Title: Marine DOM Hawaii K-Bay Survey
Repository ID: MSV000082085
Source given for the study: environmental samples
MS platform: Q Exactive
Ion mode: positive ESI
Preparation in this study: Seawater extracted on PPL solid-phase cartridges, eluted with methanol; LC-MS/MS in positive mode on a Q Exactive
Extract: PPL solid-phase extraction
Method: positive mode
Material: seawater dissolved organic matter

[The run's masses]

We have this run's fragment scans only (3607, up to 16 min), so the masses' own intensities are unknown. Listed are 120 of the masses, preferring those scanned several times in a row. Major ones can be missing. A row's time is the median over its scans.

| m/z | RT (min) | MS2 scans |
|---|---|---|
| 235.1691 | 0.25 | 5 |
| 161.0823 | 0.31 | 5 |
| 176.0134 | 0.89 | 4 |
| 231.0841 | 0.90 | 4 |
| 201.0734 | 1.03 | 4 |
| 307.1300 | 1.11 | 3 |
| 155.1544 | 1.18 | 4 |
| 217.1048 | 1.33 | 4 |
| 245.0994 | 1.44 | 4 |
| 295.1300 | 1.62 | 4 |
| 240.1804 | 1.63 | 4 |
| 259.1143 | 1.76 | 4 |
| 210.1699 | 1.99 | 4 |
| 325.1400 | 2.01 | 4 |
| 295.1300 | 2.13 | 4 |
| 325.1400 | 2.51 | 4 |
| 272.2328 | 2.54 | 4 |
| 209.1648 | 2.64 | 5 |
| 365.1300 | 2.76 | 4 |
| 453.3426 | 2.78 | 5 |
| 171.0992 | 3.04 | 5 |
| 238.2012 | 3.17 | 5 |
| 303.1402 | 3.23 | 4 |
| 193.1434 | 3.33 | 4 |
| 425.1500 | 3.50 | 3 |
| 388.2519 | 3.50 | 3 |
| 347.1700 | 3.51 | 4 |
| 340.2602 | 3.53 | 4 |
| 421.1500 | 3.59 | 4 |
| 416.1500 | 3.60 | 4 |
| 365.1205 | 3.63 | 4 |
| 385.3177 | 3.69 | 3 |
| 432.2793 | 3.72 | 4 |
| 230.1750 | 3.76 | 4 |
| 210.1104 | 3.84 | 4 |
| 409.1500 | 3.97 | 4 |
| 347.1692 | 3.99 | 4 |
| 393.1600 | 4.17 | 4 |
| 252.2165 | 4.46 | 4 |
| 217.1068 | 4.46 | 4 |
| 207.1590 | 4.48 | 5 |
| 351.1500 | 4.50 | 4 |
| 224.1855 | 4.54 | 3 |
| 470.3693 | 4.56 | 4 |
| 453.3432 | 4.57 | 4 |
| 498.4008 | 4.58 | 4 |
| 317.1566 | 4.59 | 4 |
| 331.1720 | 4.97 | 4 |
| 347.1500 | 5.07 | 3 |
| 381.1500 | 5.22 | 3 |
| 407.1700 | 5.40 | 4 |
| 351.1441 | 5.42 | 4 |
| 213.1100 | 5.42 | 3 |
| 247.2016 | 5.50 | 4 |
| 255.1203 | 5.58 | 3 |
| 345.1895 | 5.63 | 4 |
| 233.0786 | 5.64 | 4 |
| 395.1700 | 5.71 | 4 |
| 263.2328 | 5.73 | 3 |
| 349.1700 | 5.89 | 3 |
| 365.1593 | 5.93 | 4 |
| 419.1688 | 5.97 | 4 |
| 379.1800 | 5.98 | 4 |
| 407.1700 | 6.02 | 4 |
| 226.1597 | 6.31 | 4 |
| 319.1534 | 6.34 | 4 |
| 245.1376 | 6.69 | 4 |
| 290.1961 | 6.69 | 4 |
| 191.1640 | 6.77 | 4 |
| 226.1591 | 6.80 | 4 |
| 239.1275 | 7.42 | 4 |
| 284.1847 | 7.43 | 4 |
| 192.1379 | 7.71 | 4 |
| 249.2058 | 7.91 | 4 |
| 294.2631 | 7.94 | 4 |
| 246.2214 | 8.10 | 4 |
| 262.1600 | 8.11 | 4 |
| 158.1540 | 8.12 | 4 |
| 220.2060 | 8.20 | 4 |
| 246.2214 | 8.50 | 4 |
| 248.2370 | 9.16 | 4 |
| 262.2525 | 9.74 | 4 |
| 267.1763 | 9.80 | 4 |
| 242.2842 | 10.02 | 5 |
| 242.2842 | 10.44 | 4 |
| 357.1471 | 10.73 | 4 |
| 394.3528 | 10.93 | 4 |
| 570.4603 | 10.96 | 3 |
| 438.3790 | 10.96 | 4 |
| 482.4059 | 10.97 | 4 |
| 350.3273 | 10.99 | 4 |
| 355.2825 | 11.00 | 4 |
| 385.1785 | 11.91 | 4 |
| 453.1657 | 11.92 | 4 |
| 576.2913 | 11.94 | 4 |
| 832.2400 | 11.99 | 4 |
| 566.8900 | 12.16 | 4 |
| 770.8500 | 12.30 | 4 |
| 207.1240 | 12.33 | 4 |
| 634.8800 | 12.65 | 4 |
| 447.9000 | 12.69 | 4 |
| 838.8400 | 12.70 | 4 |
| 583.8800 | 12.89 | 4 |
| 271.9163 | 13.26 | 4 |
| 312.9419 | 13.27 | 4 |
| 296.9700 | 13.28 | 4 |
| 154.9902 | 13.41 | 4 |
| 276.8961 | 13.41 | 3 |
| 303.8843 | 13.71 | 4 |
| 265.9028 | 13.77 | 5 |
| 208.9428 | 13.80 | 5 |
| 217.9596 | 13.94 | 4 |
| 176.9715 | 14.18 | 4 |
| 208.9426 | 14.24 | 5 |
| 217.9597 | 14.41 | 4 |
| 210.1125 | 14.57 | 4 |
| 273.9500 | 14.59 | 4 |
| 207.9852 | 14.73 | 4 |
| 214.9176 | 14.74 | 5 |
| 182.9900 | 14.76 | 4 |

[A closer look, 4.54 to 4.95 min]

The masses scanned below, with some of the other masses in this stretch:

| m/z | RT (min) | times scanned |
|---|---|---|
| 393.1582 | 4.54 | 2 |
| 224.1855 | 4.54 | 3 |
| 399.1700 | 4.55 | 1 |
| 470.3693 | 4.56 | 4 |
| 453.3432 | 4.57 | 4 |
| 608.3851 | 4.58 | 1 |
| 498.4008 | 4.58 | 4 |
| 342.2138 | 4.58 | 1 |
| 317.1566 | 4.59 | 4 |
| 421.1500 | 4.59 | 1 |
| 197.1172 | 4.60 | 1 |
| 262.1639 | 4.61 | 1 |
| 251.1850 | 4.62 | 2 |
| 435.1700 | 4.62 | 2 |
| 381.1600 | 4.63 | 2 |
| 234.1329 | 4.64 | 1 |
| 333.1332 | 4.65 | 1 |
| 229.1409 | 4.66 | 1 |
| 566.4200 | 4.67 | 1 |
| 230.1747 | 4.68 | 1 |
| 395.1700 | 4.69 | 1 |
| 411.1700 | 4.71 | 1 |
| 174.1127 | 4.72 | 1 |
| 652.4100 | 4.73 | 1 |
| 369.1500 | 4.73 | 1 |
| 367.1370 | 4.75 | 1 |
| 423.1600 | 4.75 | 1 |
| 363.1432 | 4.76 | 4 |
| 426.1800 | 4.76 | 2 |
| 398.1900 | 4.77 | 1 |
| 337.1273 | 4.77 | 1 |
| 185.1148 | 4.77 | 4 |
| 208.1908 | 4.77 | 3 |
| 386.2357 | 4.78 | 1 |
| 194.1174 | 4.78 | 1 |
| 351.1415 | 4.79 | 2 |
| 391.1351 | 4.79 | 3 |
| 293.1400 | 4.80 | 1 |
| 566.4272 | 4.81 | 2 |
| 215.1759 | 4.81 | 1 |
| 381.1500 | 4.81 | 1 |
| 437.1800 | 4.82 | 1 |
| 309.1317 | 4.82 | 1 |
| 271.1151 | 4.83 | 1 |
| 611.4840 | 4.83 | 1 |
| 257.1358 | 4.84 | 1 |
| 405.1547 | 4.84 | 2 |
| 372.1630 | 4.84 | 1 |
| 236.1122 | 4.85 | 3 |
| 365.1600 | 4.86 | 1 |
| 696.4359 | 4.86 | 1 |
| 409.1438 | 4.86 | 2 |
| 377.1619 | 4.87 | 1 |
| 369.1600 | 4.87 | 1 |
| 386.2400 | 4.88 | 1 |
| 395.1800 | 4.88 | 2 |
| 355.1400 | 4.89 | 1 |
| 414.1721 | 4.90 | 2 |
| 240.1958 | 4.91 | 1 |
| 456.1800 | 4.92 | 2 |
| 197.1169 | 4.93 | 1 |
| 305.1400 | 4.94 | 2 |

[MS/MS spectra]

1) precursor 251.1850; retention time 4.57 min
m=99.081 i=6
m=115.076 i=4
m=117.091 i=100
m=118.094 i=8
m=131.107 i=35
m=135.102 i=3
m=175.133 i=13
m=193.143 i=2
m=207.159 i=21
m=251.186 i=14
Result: The ion is C12H27O5+.
Peak formulas, by exact mass:
251.186: C12H27O5+ (precursor)
207.159: C10H23O4+ loss of C2H4O
175.133: C9H19O3+ loss of C3H8O2
131.107: C7H15O2+ loss of C5H12O3
117.091: C6H13O2+ loss of C6H14O3
115.076: C6H11O2+
99.081: C6H11O+

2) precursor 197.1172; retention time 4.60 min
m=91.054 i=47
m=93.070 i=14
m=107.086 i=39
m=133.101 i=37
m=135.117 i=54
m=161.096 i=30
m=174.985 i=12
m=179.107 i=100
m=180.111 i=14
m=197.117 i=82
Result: Loliolide, C11H16O3, [M+H]+, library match (level 2). SMILES CC1(C)CC(O)CC2(C)OC(=O)C=C12.
Peak formulas, by exact mass:
197.117: C11H17O3+ (precursor)
179.107: C11H15O2+ loss of H2O
161.096: C11H13O+ loss of 2 H2O
135.117: C10H15+ loss of CH2O3
133.101: C10H13+ loss of CH2O2 + H2O
107.086: C8H11+ loss of C3H6O3
93.070: C7H9+ loss of C4H8O3
91.054: C7H7+ loss of C4H10O3

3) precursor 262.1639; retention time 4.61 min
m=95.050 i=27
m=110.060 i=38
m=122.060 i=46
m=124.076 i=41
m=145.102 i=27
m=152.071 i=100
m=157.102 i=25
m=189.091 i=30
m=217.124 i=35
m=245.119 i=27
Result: Best ion formula, uncertain: C12H24NO5+. A better scan would help confirm this.

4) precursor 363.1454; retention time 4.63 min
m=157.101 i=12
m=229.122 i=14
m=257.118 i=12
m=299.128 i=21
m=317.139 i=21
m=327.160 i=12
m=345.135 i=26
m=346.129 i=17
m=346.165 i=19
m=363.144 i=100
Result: Ion C19H23O7+, likely [M+H]+ of C19H22O7; structure open.
Peak formulas, by exact mass:
363.144: C19H23O7+ (precursor)
345.135: C19H21O6+ loss of H2O
317.139: C18H21O5+ loss of CH2O2
299.128: C18H19O4+ loss of CH2O2 + H2O
257.118: C16H17O3+ loss of C3H6O4
229.122: C15H17O2+ loss of C4H6O5
157.101: C12H13+
Ranked candidates for C19H22O7 [M+H]+:
Nagilactone C, CC(C)c1oc(=O)cc2c1C(O)C1OC(=O)C3(C)C(O)C4OC4C2(C)C13 (17%)
other (83%)

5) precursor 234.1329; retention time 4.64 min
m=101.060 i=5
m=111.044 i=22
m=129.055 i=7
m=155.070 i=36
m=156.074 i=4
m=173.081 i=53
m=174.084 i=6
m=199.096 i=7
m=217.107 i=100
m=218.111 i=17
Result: The ion is C10H20NO5+.
Peak formulas, by exact mass:
217.107: C10H17O5+ loss of NH3
199.096: C10H15O4+ loss of H2O + NH3
173.081: C8H13O4+ loss of C2H7NO
155.070: C8H11O3+
129.055: C6H9O3+ loss of C4H11NO2
111.044: C6H7O2+
101.060: C5H9O2+ loss of C5H11NO3

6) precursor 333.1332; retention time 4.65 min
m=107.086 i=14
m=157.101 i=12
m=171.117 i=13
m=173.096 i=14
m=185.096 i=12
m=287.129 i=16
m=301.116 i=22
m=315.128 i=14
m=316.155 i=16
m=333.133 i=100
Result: Ion C18H21O6+, likely [M+H]+ of C18H20O6; structure open.
Peak formulas, by exact mass:
333.133: C18H21O6+ (precursor)
287.129: C17H19O4+ loss of CH2O2
185.096: C13H13O+ loss of C5H8O5
173.096: C12H13O+ loss of C6H8O5
171.117: C13H15+ loss of C5H6O6
157.101: C12H13+ loss of C6H8O6
107.086: C8H11+

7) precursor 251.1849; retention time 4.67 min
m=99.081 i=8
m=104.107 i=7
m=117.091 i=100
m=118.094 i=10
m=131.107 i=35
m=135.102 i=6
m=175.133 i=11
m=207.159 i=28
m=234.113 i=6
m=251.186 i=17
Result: Ion C12H27O5+, likely [M+H]+ of C12H26O5; structure open. Likely class: Organooxygen compounds.
Peak formulas, by exact mass:
251.186: C12H27O5+ (precursor)
207.159: C10H23O4+ loss of C2H4O
175.133: C9H19O3+ loss of C3H8O2
135.102: C6H15O3+ loss of C6H12O2
131.107: C7H15O2+ loss of C5H12O3
117.091: C6H13O2+ loss of C6H14O3
99.081: C6H11O+
Ranked candidates for C12H26O5 [M+H]+:
Tetrapropylene glycol, CC(O)COC(C)COC(C)COC(C)CO (15%)
3-[3-[3-(3-hydroxypropoxy)propoxy]propoxy]propan-1-ol, OCCCOCCCOCCCOCCCO (7%)
CC(O)COC(C)COCC(C)OCC(C)O (6%)
CC(O)COCC(C)OC(C)COCC(C)O (4%)
other (68%)

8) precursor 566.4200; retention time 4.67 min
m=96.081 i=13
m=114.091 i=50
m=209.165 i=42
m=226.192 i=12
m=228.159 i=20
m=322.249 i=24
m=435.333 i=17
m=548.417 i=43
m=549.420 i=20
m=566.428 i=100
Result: Low-mass fragments fit 96.081 C6H10N+. Formula: undetermined. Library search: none.

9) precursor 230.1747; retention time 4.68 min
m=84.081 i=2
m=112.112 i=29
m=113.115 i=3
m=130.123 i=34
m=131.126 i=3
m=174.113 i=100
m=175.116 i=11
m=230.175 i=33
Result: [M+H]+ of C12H23NO3; probably Icaridin, CCC(C)OC(=O)N1CCCCC1CCO or a near isomer.
Peak formulas, by exact mass:
230.175: C12H24NO3+ (precursor)
174.113: C8H16NO3+ loss of C4H8
130.123: C7H16NO+ loss of C5H8O2
112.112: C7H14N+ loss of C5H10O3
Ranked candidates for C12H23NO3 [M+H]+:
Icaridin, CCC(C)OC(=O)N1CCCCC1CCO (43%)
other (57%)

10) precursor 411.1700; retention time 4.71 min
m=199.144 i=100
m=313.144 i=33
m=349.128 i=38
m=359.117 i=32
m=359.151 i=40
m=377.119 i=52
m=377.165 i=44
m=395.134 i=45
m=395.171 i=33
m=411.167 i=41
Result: Formula: undetermined. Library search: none.

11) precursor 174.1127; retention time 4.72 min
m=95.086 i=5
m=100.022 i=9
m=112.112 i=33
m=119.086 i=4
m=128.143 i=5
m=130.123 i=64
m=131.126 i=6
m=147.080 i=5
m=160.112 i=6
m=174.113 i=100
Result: The ion is C8H16NO3+. Possibly formed in the source.
Peak formulas, by exact mass:
174.113: C8H16NO3+ (precursor)
130.123: C7H16NO+ loss of CO2
112.112: C7H14N+ loss of CH2O3
95.086: C7H11+ loss of CH5NO3

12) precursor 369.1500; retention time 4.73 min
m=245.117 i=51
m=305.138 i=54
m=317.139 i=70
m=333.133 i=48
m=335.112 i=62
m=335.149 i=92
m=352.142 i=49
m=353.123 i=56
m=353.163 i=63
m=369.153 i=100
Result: Reads as metal adduct ion.

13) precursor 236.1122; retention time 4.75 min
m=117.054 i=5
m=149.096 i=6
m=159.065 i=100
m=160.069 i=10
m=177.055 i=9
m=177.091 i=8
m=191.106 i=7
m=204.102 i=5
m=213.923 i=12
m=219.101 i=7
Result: Best ion formula, uncertain: C9H18NO6+.
Peak formulas, by exact mass:
159.065: C7H11O4+ loss of C2H7NO2
117.054: C5H9O3+ loss of C4H9NO3

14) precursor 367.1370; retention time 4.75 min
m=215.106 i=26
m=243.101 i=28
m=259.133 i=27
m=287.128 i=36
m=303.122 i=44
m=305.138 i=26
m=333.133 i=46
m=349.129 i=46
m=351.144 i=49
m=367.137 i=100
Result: Reads as metal adduct ion.

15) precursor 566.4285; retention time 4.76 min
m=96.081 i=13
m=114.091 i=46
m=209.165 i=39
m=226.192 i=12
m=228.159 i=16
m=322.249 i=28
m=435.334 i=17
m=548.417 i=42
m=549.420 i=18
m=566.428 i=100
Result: [M+H]+ of C30H55N5O5; best candidate, uncertain: O=C1CCCCCNC(=O)CCCCCNC(=O)CCCCCNC(=O)CCCCCNC(=O)CCCCCN1.
Peak formulas, by exact mass:
566.428: C30H56N5O5+ (precursor)
548.417: C30H54N5O4+ loss of H2O
435.334: C24H43N4O3+ loss of C6H13NO2
322.249: C18H32N3O2+
228.159: C12H22NO3+
226.192: C12H24N3O+
209.165: C12H21N2O+
114.091: C6H12NO+
96.081: C6H10N+
Ranked candidates for C30H55N5O5 [M+H]+:
O=C1CCCCCNC(=O)CCCCCNC(=O)CCCCCNC(=O)CCCCCNC(=O)CCCCCN1 (57%)
other (43%)

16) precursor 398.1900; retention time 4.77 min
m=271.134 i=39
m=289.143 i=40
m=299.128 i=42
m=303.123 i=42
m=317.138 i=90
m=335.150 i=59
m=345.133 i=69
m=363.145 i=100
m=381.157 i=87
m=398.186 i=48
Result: Formula: undetermined. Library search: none.

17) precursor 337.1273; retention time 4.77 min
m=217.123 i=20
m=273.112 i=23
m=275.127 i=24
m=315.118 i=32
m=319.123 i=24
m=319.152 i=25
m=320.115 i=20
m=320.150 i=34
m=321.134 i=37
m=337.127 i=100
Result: Best ion formula, uncertain: C17H21O7+. A better scan would help confirm this.
Peak formulas, by exact mass:
337.127: C17H21O7+ (precursor)
275.127: C16H19O4+ loss of CH2O3
273.112: C16H17O4+ loss of CH2O2 + H2O
217.123: C14H17O2+ loss of C3H4O5

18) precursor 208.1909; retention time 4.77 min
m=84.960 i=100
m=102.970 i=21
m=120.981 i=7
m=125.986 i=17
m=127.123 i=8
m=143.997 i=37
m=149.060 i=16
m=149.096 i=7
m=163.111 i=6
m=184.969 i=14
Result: Reads as inorganic or metal-containing ion. A better scan would help confirm this.

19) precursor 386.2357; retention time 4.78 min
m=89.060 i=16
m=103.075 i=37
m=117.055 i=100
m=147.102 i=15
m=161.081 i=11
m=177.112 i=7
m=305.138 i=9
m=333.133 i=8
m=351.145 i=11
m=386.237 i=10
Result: [M+NH4]+ of C16H32O9; a weak lead is COCCOCCOCCOCCOCCOCCOCC(=O)OC or something close to it. Likely class: Carboxylic acids and derivatives.
Peak formulas, by exact mass:
386.237: C16H36NO9+ (precursor)
177.112: C8H17O4+
161.081: C7H13O4+
147.102: C7H15O3+
117.055: C5H9O3+
103.075: C5H11O2+
89.060: C4H9O2+
Ranked candidates for C16H32O9 [M+NH4]+:
COCCOCCOCCOCCOCCOCCOCC(=O)OC (35%)
COCCOCCOCCOCCOCCOCCOCCC(=O)O (5%)
other (60%)

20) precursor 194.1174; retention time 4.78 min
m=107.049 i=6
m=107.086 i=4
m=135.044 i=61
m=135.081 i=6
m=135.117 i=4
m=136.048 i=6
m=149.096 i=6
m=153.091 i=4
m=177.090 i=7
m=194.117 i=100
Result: The ion is C11H16NO2+.
Peak formulas, by exact mass:
194.117: C11H16NO2+ (precursor)
177.090: C11H13O2+ loss of NH3
153.091: C9H13O2+ loss of C2H3N
149.096: C10H13O+ loss of CH3NO
135.117: C10H15+ loss of CHNO2
135.081: C9H11O+ loss of C2H5NO
135.044: C8H7O2+ loss of C3H9N
107.086: C8H11+ loss of C3H5NO2
107.049: C7H7O+ loss of C4H9NO

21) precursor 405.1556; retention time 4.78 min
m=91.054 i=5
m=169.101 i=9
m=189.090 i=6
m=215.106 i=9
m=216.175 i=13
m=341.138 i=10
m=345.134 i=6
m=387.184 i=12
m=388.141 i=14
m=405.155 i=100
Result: Best ion formula, uncertain: C21H25O8+. A better scan would help confirm this.
Peak formulas, by exact mass:
405.155: C21H25O8+ (precursor)
345.134: C19H21O6+ loss of C2H4O2
341.138: C20H21O5+ loss of CH2O2 + H2O
215.106: C14H15O2+ loss of C7H10O6
189.090: C12H13O2+
169.101: C13H13+
91.054: C7H7+

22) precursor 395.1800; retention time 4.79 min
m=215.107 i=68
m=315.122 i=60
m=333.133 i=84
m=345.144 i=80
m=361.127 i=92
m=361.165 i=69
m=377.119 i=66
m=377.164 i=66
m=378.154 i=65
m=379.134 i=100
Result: Reads as calcium adduct ion (CaC13H34NO8Na+).

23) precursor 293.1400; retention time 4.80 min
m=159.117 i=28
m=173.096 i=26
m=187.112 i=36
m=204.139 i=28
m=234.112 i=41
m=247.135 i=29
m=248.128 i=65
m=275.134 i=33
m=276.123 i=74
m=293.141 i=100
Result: Mass differences fit CH2O2 to 247.135. Low-mass fragments fit 159.117 C12H15+. Formula: undetermined. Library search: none.

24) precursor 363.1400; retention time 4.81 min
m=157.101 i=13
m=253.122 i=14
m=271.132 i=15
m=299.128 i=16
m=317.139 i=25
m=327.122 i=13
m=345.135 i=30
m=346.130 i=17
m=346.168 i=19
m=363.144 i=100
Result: Low-mass fragments fit 157.101 C12H13+. Formula: undetermined. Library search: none.

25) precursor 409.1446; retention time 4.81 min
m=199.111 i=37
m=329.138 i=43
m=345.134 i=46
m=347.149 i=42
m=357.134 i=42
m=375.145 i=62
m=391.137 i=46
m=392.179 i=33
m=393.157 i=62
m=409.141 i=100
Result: Reads as metal adduct ion.

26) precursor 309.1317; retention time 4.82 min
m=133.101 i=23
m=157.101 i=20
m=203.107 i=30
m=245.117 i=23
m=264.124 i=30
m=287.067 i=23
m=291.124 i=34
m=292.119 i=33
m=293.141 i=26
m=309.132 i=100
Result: Best ion formula, uncertain: C16H21O6+. A better scan would help confirm this.
Peak formulas, by exact mass:
309.132: C16H21O6+ (precursor)
291.124: C16H19O5+ loss of H2O
245.117: C15H17O3+ loss of CH2O2 + H2O
203.107: C13H15O2+ loss of C3H6O4
157.101: C12H13+ loss of C4H8O6
133.101: C10H13+ loss of C6H8O6

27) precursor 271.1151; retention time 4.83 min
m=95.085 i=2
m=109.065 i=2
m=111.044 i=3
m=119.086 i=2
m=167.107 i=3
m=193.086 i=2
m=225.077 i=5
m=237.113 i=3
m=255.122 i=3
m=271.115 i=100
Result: Ion C11H20NaO6+, likely [M+Na]+ of C11H20O6; structure open.
Peak formulas, by exact mass:
271.115: C11H20NaO6+ (precursor)
193.086: C11H13O3+
167.107: C10H15O2+
119.086: C9H11+
111.044: C6H7O2+
109.065: C7H9O+
95.085: C7H11+ loss of C4H9NaO6

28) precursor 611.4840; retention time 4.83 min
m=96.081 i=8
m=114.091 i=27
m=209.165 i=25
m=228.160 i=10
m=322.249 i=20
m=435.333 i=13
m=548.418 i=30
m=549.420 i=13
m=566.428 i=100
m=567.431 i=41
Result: Mass differences fit C2H7N to 566.428. Low-mass fragments fit 96.081 C6H10N+. Formula: undetermined. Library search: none.

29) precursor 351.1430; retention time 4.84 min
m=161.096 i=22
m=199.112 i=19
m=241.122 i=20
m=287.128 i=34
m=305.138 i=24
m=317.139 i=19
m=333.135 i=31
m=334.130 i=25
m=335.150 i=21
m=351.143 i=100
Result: Ion C18H23O7+, likely [M+H]+ of C18H22O7; structure open.
Peak formulas, by exact mass:
351.143: C18H23O7+ (precursor)
333.135: C18H21O6+ loss of H2O
305.138: C17H21O5+ loss of CH2O2
287.128: C17H19O4+ loss of CH2O2 + H2O
241.122: C16H17O2+ loss of C2H6O5
199.112: C14H15O+ loss of C4H8O6
161.096: C11H13O+ loss of C7H10O6

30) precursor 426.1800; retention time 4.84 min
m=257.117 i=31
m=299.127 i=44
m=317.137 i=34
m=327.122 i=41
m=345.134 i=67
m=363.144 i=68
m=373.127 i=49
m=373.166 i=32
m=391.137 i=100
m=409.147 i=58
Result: Formula: undetermined. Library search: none.

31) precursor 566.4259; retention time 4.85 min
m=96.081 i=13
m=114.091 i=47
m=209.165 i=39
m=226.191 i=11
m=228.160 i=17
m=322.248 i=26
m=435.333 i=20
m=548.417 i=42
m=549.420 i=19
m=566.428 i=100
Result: [M+H]+ of C30H55N5O5; best candidate, uncertain: O=C1CCCCCNC(=O)CCCCCNC(=O)CCCCCNC(=O)CCCCCNC(=O)CCCCCN1.
Peak formulas, by exact mass:
566.428: C30H56N5O5+ (precursor)
548.417: C30H54N5O4+ loss of H2O
435.333: C24H43N4O3+ loss of C6H13NO2
322.248: C18H32N3O2+
228.160: C12H22NO3+
226.191: C12H24N3O+
209.165: C12H21N2O+
114.091: C6H12NO+
96.081: C6H10N+
Ranked candidates for C30H55N5O5 [M+H]+:
O=C1CCCCCNC(=O)CCCCCNC(=O)CCCCCNC(=O)CCCCCNC(=O)CCCCCN1 (58%)
other (42%)

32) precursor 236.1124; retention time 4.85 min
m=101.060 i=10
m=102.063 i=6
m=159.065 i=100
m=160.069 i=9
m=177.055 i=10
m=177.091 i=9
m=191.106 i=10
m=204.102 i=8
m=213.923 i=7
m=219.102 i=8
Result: Best ion formula, uncertain: C9H18NO6+. A better scan would help confirm this.
Peak formulas, by exact mass:
159.065: C7H11O4+ loss of C2H7NO2
101.060: C5H9O2+ loss of C4H9NO4
Ranked candidates for C9H14O6 [M+NH4]+:
triacetin, CC(=O)OCC(COC(C)=O)OC(C)=O (24%)
other (76%)

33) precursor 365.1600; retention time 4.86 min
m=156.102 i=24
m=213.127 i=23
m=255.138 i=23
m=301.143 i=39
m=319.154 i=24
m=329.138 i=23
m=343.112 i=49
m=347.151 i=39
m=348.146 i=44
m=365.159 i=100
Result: Ion C19H25O7+, likely [M+H]+ of C19H24O7; structure open.
Peak formulas, by exact mass:
365.159: C19H25O7+ (precursor)
347.151: C19H23O6+ loss of H2O
329.138: C19H21O5+ loss of 2 H2O
319.154: C18H23O5+ loss of CH2O2
301.143: C18H21O4+ loss of CH2O2 + H2O
255.138: C17H19O2+ loss of C2H6O5
213.127: C15H17O+ loss of C4H8O6

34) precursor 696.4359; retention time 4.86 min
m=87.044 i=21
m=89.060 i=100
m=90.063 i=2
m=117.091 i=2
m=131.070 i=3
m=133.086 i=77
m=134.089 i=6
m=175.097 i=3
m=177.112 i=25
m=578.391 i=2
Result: Likely HO-PEG15-OH, OCCOCCOCCOCCOCCOCCOCCOCCOCCOCCOCCOCCOCCOCCOCCO (C30H62O16, [M+NH4]+). Likely class: Organooxygen compounds.
Peak formulas, by exact mass:
177.112: C8H17O4+ from *CCOCCOCCOCCO
133.086: C6H13O3+ from *CCOCCOCCO
89.060: C4H9O2+ from *CCOCCO
87.044: C4H7O2+
Ranked candidates for C30H62O16 [M+NH4]+:
HO-PEG15-OH, OCCOCCOCCOCCOCCOCCOCCOCCOCCOCCOCCOCCOCCOCCOCCO (89%)
other (11%)

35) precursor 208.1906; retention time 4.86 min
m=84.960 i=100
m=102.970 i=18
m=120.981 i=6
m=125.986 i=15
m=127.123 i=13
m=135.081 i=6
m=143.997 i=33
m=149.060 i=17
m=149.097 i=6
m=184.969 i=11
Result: Reads as inorganic or metal-containing ion. A better scan would help confirm this.

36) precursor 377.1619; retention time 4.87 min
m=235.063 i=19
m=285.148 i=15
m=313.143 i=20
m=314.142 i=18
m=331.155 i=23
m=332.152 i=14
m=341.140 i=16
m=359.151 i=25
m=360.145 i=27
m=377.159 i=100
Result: Ion C20H25O7+, likely [M+H]+ of C20H24O7; structure open.
Peak formulas, by exact mass:
377.159: C20H25O7+ (precursor)
359.151: C20H23O6+ loss of H2O
341.140: C20H21O5+ loss of 2 H2O
331.155: C19H23O5+ loss of CH2O2
313.143: C19H21O4+ loss of CH2O2 + H2O
285.148: C18H21O3+ loss of C2H4O4

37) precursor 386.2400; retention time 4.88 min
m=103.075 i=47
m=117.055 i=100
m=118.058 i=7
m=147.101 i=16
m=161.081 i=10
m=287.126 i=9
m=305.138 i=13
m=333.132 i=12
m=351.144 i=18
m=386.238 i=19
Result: [M+NH4]+ of C16H32O9; a weak lead is COCCOCCOCCOCCOCCOCCOCC(=O)OC or something close to it. Likely class: Carboxylic acids and derivatives.
Peak formulas, by exact mass:
386.238: C16H36NO9+ (precursor)
161.081: C7H13O4+
147.101: C7H15O3+
117.055: C5H9O3+
103.075: C5H11O2+
Ranked candidates for C16H32O9 [M+NH4]+:
COCCOCCOCCOCCOCCOCCOCC(=O)OC (35%)
COCCOCCOCCOCCOCCOCCOCCC(=O)O (5%)
other (60%)

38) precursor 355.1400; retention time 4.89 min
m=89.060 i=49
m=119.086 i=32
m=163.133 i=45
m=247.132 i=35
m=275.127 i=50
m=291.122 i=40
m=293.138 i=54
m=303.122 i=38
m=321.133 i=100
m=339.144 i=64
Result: Reads as calcium adduct ion (CaC14H28O6Na+).

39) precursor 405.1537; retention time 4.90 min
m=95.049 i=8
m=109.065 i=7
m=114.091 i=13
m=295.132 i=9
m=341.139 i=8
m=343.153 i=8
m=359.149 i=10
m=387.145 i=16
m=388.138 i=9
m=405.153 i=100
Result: Best ion formula, uncertain: C21H25O8+.
Peak formulas, by exact mass:
405.153: C21H25O8+ (precursor)
387.145: C21H23O7+ loss of H2O
359.149: C20H23O6+ loss of CH2O2
343.153: C20H23O5+ loss of CH2O3
341.139: C20H21O5+ loss of CH2O2 + H2O
295.132: C19H19O3+ loss of C2H6O5
109.065: C7H9O+
95.049: C6H7O+

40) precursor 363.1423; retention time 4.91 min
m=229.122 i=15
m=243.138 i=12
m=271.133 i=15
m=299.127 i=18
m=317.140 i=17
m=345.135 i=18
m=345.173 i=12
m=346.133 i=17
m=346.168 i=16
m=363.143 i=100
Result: Ion C19H23O7+, likely [M+H]+ of C19H22O7; structure open.
Peak formulas, by exact mass:
363.143: C19H23O7+ (precursor)
345.135: C19H21O6+ loss of H2O
317.140: C18H21O5+ loss of CH2O2
299.127: C18H19O4+ loss of CH2O2 + H2O
271.133: C17H19O3+ loss of C2H4O4
243.138: C16H19O2+ loss of C3H4O5
229.122: C15H17O2+ loss of C4H6O5
Ranked candidates for C19H22O7 [M+H]+:
Nagilactone C, CC(C)c1oc(=O)cc2c1C(O)C1OC(=O)C3(C)C(O)C4OC4C2(C)C13 (18%)
other (82%)

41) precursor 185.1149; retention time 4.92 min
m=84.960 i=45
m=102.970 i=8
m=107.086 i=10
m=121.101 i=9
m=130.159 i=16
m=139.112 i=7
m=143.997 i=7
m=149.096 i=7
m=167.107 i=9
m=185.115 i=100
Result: Formula: undetermined. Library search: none.

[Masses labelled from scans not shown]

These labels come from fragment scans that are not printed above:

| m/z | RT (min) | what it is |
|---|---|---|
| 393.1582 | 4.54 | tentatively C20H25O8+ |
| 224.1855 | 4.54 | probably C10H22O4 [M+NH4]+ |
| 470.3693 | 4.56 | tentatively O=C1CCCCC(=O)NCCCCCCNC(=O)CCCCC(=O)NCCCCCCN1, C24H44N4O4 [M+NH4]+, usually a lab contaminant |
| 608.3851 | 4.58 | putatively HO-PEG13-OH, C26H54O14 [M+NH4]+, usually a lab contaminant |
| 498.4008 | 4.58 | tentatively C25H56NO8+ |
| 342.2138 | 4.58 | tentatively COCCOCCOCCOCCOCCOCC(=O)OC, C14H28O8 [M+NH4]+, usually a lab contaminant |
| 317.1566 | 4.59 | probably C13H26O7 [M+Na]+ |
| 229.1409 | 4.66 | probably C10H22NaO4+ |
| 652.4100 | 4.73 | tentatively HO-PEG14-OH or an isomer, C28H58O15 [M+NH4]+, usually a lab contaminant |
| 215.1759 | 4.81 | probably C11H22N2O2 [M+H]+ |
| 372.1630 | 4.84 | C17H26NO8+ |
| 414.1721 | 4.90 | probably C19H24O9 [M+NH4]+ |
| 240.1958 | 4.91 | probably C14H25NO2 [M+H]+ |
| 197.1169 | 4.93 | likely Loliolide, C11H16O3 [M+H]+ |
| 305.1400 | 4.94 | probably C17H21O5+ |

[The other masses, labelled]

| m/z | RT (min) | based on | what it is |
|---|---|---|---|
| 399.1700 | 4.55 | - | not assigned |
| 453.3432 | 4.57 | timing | probably [M+H]+ of the molecule that gives 470.3693 (tentatively O=C1CCCCC(=O)NCCCCCCNC(=O)CCCCC(=O)NCCCCCCN1), usually a lab contaminant |
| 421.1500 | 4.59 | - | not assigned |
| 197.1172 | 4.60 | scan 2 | putatively Loliolide, C11H16O3 [M+H]+ |
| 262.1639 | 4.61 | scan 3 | tentatively C12H24NO5+ |
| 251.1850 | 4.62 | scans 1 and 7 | probably C12H26O5 [M+H]+ |
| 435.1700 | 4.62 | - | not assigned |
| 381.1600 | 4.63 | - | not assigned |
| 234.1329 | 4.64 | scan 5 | C10H20NO5+ |
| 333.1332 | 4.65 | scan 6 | probably C18H20O6 [M+H]+ |
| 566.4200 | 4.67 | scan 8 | not assigned |
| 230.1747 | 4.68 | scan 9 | likely Icaridin or an isomer, C12H23NO3 [M+H]+ |
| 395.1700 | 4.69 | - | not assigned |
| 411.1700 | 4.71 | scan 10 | not assigned |
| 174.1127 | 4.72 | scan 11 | C8H16NO3+ |
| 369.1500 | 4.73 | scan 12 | probably a metal adduct ion |
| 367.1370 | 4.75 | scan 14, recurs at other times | probably a metal adduct ion (perhaps background, or a peak's tail) |
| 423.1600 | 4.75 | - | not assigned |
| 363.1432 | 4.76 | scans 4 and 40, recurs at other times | probably C19H22O7 [M+H]+ (perhaps background, or a peak's tail) |
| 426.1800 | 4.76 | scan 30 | not assigned |
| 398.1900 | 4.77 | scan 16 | not assigned |
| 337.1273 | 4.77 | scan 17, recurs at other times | tentatively C17H21O7+ (perhaps background, or a peak's tail) |
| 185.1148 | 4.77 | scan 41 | not assigned |
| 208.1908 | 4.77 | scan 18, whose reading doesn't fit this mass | not assigned |
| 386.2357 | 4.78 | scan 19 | tentatively COCCOCCOCCOCCOCCOCCOCC(=O)OC or an isomer, C16H32O9 [M+NH4]+, usually a lab contaminant |
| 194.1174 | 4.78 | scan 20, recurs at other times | C11H16NO2+ (perhaps background, or a peak's tail) |
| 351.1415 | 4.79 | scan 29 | probably C18H22O7 [M+H]+ |
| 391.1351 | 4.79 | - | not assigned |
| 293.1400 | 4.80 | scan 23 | not assigned |
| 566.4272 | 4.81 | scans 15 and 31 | tentatively O=C1CCCCCNC(=O)CCCCCNC(=O)CCCCCNC(=O)CCCCCNC(=O)CCCCCN1, C30H55N5O5 [M+H]+, usually a lab contaminant |
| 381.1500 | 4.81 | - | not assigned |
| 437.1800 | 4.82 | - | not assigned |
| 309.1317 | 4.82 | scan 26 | tentatively C16H21O6+ |
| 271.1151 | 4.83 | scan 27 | probably C11H20O6 [M+Na]+ |
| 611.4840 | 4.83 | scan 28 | not assigned |
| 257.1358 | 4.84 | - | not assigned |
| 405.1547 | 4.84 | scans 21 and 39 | tentatively C21H25O8+ |
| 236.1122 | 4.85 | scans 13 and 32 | tentatively C9H18NO6+ |
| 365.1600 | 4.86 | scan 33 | probably C19H24O7 [M+H]+ |
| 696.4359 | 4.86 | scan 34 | likely HO-PEG15-OH, C30H62O16 [M+NH4]+, usually a lab contaminant |
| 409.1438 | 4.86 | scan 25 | probably a metal adduct ion |
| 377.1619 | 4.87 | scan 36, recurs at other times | probably C20H24O7 [M+H]+ (perhaps background, or a peak's tail) |
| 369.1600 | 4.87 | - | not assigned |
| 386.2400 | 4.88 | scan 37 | tentatively COCCOCCOCCOCCOCCOCCOCC(=O)OC or an isomer, C16H32O9 [M+NH4]+, usually a lab contaminant |
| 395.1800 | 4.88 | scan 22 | probably a calcium adduct ion |
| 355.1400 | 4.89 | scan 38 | probably a calcium adduct ion |
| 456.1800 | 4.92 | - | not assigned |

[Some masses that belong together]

- At 4.56 min, 2 masses probably come from one molecule, tentatively O=C1CCCCC(=O)NCCCCCCNC(=O)CCCCC(=O)NCCCCCCN1 (C24H44N4O4), usually a lab contaminant: 470.3693 [M+NH4]+ and 453.3432 [M+H]+.